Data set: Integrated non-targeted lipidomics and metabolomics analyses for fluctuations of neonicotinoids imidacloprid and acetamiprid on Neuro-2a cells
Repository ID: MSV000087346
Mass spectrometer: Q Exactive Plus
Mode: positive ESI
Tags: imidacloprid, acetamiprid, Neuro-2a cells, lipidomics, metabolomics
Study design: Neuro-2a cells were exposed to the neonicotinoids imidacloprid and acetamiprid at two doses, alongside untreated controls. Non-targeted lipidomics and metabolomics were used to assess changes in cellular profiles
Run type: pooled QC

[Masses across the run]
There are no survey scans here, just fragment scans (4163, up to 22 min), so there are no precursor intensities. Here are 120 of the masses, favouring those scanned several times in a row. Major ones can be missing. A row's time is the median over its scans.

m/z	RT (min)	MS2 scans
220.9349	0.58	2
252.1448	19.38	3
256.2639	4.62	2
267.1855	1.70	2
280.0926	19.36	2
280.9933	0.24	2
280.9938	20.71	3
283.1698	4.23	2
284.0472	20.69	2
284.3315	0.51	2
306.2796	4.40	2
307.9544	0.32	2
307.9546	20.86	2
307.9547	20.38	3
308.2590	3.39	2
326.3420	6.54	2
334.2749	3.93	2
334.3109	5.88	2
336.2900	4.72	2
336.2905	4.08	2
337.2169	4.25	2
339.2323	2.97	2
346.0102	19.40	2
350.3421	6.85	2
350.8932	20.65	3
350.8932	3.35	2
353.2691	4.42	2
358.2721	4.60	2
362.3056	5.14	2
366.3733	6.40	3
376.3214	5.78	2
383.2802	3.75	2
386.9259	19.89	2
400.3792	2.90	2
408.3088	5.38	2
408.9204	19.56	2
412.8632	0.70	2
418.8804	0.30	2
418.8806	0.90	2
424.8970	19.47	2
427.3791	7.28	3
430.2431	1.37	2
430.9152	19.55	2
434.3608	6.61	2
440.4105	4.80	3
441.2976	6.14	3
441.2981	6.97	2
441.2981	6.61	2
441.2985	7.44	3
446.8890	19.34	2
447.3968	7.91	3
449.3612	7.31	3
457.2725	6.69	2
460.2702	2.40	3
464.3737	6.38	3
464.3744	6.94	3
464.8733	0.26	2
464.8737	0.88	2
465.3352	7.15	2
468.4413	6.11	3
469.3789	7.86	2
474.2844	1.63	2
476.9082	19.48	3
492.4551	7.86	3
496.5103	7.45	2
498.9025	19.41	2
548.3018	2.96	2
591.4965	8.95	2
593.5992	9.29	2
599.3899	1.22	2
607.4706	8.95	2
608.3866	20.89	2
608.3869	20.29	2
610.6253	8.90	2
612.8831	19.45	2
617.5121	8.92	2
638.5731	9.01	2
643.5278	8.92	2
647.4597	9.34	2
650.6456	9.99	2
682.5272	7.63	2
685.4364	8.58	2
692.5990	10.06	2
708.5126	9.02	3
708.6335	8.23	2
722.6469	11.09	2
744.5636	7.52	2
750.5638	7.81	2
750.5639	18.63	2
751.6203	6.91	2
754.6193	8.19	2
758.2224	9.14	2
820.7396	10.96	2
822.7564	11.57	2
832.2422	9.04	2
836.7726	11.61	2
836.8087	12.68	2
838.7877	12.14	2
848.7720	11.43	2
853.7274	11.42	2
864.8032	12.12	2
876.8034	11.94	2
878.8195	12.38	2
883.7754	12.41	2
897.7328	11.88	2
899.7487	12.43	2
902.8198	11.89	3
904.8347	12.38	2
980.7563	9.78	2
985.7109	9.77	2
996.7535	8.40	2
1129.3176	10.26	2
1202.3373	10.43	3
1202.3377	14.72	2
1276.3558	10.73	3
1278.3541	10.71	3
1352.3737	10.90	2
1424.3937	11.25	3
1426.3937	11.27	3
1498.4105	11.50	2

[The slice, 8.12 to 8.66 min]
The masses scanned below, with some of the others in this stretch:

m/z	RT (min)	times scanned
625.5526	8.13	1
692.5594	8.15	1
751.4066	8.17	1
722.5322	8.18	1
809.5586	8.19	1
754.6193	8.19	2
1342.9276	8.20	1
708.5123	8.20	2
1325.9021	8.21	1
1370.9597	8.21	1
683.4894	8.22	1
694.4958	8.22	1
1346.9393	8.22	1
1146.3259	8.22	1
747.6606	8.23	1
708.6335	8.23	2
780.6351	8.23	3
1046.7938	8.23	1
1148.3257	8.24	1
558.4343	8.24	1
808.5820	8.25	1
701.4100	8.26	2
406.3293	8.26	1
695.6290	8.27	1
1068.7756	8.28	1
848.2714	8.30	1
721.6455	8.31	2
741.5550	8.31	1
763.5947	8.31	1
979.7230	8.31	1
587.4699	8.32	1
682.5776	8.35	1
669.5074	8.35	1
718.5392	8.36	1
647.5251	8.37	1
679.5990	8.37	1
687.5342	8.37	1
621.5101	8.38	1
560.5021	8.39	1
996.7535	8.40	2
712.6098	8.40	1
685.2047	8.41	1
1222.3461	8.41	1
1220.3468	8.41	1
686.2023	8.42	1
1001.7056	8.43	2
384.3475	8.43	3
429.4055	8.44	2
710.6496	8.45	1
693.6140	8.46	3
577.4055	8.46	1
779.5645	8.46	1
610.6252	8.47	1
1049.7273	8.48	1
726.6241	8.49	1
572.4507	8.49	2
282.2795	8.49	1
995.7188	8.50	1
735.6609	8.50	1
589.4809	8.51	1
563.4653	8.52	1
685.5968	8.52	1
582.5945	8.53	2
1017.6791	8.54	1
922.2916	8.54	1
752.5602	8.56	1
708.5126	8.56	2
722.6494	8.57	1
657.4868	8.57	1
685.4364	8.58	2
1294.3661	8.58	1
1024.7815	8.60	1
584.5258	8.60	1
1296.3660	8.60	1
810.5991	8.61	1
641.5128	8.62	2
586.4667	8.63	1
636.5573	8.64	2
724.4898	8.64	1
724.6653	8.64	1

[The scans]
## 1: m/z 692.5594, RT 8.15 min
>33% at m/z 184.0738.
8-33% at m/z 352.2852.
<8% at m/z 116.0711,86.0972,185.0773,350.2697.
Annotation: Lipid: PC O-30:0 (C38H78NO7P, [M+H]+).
Annotated peaks: 86.0972 C5H12N+; 116.0711 C5H10NO2+; 184.0738 C5H15NO4P+; 352.2852 C21H38NO3+

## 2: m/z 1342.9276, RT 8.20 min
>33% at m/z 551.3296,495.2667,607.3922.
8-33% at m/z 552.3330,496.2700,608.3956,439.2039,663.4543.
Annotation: Best ion formula, uncertain: C84H130NO8P2+. This ion alone may not settle the call. Some main peaks are unassigned, so the spectrum may be mixed.

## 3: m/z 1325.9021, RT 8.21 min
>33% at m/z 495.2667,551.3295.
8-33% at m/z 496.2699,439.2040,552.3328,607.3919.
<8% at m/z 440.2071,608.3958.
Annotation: Tentatively Tris(2,4-di-tert-butylphenyl)phosphate, CC(C)(C)c1ccc(OP(=O)(Oc2ccc(C(C)(C)C)cc2C(C)(C)C)Oc2ccc(C(C)(C)C)cc2C(C)(C)C)c(C(C)(C)C)c1 (C42H63O4P, [2M+H]+). This ion alone may not settle the call.

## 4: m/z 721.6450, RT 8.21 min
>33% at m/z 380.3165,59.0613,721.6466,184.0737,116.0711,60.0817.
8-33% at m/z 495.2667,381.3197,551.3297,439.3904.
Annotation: By mass alone: 116.0711 C5H10NO2+, 60.0817 C3H10N+, 59.0613 C2H7N2+.

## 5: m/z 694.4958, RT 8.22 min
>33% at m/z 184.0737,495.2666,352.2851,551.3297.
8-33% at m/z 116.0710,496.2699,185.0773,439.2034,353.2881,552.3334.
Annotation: By mass alone: 116.0710 C5H10NO2+.

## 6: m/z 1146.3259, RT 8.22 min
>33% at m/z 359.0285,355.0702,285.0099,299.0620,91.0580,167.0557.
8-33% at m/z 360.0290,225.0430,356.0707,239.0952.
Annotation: Likely siloxane background ion.

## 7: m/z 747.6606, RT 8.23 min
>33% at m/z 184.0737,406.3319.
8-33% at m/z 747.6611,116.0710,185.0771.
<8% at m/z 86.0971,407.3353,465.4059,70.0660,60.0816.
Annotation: By mass alone: 116.0710 C5H10NO2+, 86.0971 C5H12N+.

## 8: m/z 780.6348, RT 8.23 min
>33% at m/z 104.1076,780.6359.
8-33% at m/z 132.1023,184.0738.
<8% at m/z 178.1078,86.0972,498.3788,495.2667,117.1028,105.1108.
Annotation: Likely formula C46H86NO8 ([M]+, ion C46H86NO8+). Class: Glycerolipids.
Annotated peaks: 86.0972 C5H12N+; 104.1076 C5H14NO+; 132.1023 C6H14NO2+; 178.1078 C7H16NO4+; 780.6359 C46H86NO8+ (precursor)

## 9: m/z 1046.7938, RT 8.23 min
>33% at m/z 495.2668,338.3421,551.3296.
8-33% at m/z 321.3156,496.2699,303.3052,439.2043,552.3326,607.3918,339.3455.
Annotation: No annotation.

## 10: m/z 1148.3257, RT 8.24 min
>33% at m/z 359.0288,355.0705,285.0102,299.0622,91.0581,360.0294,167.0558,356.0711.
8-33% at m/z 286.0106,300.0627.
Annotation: Likely siloxane background ion.

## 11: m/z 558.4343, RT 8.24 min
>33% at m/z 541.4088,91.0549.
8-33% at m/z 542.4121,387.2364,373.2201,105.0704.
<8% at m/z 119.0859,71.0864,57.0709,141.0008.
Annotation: Best ion formula, uncertain: C35H60NO2S+.
Annotated peaks: 71.0864 C5H11+; 91.0549 C7H7+; 105.0704 C8H9+; 119.0859 C9H11+; 373.2201 C23H33O2S+; 387.2364 C24H35O2S+; 541.4088 C35H57O2S+ (NH3 lost)

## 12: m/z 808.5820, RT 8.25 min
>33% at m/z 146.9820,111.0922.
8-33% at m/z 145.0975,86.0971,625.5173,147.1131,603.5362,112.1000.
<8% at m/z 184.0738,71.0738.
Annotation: By mass alone: 147.1131 C6H15N2O2+, 145.0975 C6H13N2O2+, 111.0922 C6H11N2+, 86.0971 C5H12N+.

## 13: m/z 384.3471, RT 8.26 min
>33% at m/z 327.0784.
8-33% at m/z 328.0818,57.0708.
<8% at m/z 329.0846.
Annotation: Ion formula C23H46NO3+; adduct and structure open. This scan alone may not settle the call. Some main peaks are unassigned, so the spectrum may be mixed.

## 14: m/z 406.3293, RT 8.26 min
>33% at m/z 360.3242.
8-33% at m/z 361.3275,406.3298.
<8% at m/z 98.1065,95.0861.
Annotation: Best ion formula, uncertain: C23H45NNaO3+. This ion alone may not settle the call.
Annotated peaks: 360.3242 C22H43NNaO+ (CH2O2 lost); 406.3298 C23H45NNaO3+ (precursor)

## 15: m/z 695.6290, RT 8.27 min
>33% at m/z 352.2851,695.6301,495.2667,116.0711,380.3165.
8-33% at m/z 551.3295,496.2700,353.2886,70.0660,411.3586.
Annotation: By mass alone: 116.0711 C5H10NO2+, 70.0660 C4H8N+.

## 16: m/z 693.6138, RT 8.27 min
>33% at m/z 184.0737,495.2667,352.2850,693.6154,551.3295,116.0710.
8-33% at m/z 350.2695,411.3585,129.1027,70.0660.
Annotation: By mass alone: 129.1027 C6H13N2O+, 116.0710 C5H10NO2+, 70.0660 C4H8N+.

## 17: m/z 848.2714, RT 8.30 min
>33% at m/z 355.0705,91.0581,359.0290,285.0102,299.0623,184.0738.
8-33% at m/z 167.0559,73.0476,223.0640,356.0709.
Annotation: Likely siloxane background ion.

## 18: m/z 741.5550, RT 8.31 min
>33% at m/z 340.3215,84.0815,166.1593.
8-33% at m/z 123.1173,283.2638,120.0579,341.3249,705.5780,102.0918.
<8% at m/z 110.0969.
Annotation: Ranked ion formulas (unconfirmed): C41H78N2O7P+ 0.31. By mass alone: 166.1593 C11H20N+, 110.0969 C7H12N+, 102.0918 C5H12NO+, 84.0815 C5H10N+.

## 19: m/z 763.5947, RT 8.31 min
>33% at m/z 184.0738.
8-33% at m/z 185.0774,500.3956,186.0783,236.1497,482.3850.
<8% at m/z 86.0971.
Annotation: Best ion formula, uncertain: C41H84N2O8P+.
Annotated peaks: 86.0971 C5H12N+; 184.0738 C5H15NO4P+; 236.1497 C10H22NO5+; 482.3850 C28H52NO5+

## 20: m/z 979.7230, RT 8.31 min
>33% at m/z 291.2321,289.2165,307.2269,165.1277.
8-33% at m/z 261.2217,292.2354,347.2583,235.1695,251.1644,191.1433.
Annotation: Unassigned.

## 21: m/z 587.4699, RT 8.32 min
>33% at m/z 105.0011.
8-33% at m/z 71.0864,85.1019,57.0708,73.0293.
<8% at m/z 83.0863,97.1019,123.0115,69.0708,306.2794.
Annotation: Best ion formula, uncertain: C34H67O5S+.
Possible structures for C34H66O5S [M+H]+ (probability): CCCCCCCCCCCCCCOC(=O)CC[S+]([O-])CCC(=O)OCCCCCCCCCCCCCC (in silico) (0.15); something else (0.85)
Annotated peaks: 57.0708 C4H9+; 69.0708 C5H9+; 71.0864 C5H11+; 73.0293 C3H5O2+; 83.0863 C6H11+; 85.1019 C6H13+; 97.1019 C7H13+; 105.0011 C3H5O2S+; 123.0115 C3H7O3S+

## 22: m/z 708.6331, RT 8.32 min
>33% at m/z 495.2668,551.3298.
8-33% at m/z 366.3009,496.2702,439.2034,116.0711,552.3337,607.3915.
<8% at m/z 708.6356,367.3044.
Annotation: By mass alone: 116.0711 C5H10NO2+.

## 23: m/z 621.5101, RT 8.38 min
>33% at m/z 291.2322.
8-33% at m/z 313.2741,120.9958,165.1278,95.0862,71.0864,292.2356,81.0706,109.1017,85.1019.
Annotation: Likely formula C38H68O6 ([M+H]+, ion C38H69O6+).
Annotated peaks: 71.0864 C5H11+; 81.0706 C6H9+; 85.1019 C6H13+; 95.0862 C7H11+; 109.1017 C8H13+; 165.1278 C11H17O+; 291.2322 C19H31O2+; 313.2741 C19H37O3+

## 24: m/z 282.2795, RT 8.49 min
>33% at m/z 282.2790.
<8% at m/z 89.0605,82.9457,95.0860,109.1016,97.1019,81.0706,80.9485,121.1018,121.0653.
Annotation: Ion formula C18H36NO+; adduct and structure open.
Annotated peaks: 81.0706 C6H9+; 95.0860 C7H11+; 97.1019 C7H13+; 109.1016 C8H13+; 121.1018 C9H13+; 282.2790 C18H36NO+ (precursor)

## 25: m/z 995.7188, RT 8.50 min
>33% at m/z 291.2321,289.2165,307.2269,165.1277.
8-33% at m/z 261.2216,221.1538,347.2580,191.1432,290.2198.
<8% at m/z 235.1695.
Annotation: Unassigned.

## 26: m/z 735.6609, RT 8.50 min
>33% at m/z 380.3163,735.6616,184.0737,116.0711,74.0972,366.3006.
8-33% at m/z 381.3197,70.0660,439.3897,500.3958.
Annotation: By mass alone: 116.0711 C5H10NO2+, 74.0972 C4H12N+, 70.0660 C4H8N+.

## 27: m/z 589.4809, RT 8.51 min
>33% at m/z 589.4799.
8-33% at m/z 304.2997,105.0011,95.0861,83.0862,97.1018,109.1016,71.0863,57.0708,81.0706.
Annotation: Best ion formula, uncertain: C35H66NaO5+. Class: Glycerolipids.
Annotated peaks: 57.0708 C4H9+; 71.0863 C5H11+; 81.0706 C6H9+; 83.0862 C6H11+; 95.0861 C7H11+; 97.1018 C7H13+; 109.1016 C8H13+; 589.4799 C35H66NaO5+ (precursor)

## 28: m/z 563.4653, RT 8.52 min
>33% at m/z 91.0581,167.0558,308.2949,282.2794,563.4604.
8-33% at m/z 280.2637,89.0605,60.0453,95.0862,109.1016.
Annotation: Best ion formula, uncertain: C33H64NaO5+. Some main peaks are unassigned, so the spectrum may be mixed.

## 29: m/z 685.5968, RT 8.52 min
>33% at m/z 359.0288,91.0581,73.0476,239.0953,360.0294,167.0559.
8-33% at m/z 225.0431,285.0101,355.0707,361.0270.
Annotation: Likely siloxane background ion.

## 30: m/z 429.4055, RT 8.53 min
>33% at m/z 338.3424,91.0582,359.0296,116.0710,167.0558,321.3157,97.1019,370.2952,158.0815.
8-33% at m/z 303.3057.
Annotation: Best ion formula, uncertain: C25H53N2O3+. This scan alone may not settle the call.
Annotated peaks: 97.1019 C7H13+; 116.0710 C5H10NO2+; 158.0815 C7H12NO3+; 303.3057 C22H39+; 321.3157 C22H41O+; 338.3424 C22H44NO+ (C3H9NO2 lost)

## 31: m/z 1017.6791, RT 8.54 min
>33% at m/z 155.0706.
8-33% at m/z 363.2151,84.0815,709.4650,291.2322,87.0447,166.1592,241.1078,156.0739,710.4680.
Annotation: By mass alone: 166.1592 C11H20N+, 87.0447 C4H7O2+, 84.0815 C5H10N+.

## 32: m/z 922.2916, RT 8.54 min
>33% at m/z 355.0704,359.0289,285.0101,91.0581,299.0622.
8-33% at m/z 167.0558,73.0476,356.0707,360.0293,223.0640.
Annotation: Likely siloxane background ion.

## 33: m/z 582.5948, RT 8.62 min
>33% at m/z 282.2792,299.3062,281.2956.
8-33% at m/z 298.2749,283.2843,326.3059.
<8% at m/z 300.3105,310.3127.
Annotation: Best ion formula, uncertain: C36H76N3O2+. This ion alone may not settle the call.
Annotated peaks: 281.2956 C18H37N2+; 282.2792 C18H36NO+; 298.2749 C18H36NO2+; 299.3062 C18H39N2O+; 326.3059 C20H40NO2+

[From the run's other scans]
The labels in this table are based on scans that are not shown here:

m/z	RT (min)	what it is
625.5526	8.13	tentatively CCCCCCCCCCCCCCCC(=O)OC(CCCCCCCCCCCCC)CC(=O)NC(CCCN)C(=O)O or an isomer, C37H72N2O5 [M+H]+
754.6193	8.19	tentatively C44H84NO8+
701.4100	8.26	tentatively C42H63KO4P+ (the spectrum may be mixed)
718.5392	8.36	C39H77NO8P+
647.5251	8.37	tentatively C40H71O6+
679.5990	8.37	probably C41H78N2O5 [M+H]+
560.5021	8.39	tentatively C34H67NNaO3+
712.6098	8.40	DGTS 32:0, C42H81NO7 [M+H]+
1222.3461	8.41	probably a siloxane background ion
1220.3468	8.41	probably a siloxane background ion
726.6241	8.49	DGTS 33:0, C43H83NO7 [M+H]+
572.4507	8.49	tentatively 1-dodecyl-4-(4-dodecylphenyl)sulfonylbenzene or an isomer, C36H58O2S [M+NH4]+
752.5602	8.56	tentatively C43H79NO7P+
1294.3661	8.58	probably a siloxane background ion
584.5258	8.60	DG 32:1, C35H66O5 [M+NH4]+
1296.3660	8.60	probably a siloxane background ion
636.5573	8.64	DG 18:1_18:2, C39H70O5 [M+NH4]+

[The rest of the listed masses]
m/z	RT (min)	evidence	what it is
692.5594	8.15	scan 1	PC O-30:0, C38H78NO7P [M+H]+
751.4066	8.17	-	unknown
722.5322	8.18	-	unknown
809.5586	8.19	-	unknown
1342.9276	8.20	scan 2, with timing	probably [2M+NH4]+ of the molecule that gives 1325.9021 (tentatively Tris(2,4-di-tert-butylphenyl)phosphate), usually a lab contaminant
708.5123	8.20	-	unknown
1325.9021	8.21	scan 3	tentatively Tris(2,4-di-tert-butylphenyl)phosphate, C42H63O4P [2M+H]+, usually a lab contaminant
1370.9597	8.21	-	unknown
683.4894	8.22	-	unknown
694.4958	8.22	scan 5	unknown
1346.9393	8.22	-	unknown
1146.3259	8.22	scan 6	probably a siloxane background ion
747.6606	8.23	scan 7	unknown
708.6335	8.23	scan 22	unknown
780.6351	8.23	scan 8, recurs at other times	probably C46H86NO8 [M]+ (perhaps background, or a peak's tail)
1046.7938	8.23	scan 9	unknown
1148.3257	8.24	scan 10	probably a siloxane background ion
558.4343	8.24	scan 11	tentatively C35H60NO2S+
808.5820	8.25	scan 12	unknown
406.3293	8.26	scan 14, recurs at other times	tentatively C23H45NNaO3+ (perhaps background, or a peak's tail)
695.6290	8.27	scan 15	unknown
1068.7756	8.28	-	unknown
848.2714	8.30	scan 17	probably a siloxane background ion
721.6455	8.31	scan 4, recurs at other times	unknown (perhaps background, or a peak's tail)
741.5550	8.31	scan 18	unknown
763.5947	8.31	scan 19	tentatively C41H84N2O8P+
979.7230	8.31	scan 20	unknown
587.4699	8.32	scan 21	tentatively C34H67O5S+
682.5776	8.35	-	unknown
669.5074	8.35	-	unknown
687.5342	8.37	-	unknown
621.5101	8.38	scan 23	probably C38H68O6 [M+H]+
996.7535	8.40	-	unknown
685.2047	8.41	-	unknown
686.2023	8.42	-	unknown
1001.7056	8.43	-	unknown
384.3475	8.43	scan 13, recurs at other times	probably C23H46NO3+ (the spectrum may be mixed) (perhaps background, or a peak's tail)
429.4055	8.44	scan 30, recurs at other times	tentatively C25H53N2O3+ (perhaps background, or a peak's tail)
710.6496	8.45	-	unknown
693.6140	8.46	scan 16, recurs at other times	unknown (perhaps background, or a peak's tail)
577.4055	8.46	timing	probably [M+Na]+ of the molecule that gives 572.4507 (tentatively 1-dodecyl-4-(4-dodecylphenyl)sulfonylbenzene or an isomer)
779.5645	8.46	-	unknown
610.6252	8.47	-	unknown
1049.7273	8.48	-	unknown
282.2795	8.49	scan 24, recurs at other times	C18H36NO+ (perhaps background, or a peak's tail)
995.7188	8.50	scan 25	unknown
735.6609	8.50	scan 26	unknown
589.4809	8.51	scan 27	tentatively C35H66NaO5+
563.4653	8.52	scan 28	tentatively C33H64NaO5+ (the spectrum may be mixed)
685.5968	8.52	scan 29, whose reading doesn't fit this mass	unknown
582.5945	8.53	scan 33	tentatively C36H76N3O2+
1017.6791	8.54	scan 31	unknown
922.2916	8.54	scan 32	probably a siloxane background ion
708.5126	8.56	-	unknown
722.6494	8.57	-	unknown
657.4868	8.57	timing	probably [M+K]+ of the molecule that gives 636.5573 (DG 18:1_18:2)
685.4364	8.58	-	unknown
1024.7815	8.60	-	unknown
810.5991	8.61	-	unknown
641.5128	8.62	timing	probably [M+Na]+ of the molecule that gives 636.5573 (DG 18:1_18:2)
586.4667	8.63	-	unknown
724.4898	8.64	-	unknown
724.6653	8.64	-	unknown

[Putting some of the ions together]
- At 8.21 min, 2 masses probably come from one molecule, tentatively Tris(2,4-di-tert-butylphenyl)phosphate (C42H63O4P), usually a lab contaminant: 1325.9021 [2M+H]+ and 1342.9276 [2M+NH4]+.
- At 8.49 min, 2 masses probably come from one molecule, tentatively 1-dodecyl-4-(4-dodecylphenyl)sulfonylbenzene or an isomer (C36H58O2S): 572.4507 [M+NH4]+ and 577.4055 [M+Na]+.
- At 8.64 min, 3 masses probably come from one molecule, DG 18:1_18:2 (C39H70O5): 636.5573 [M+NH4]+, 641.5128 [M+Na]+ and 657.4868 [M+K]+.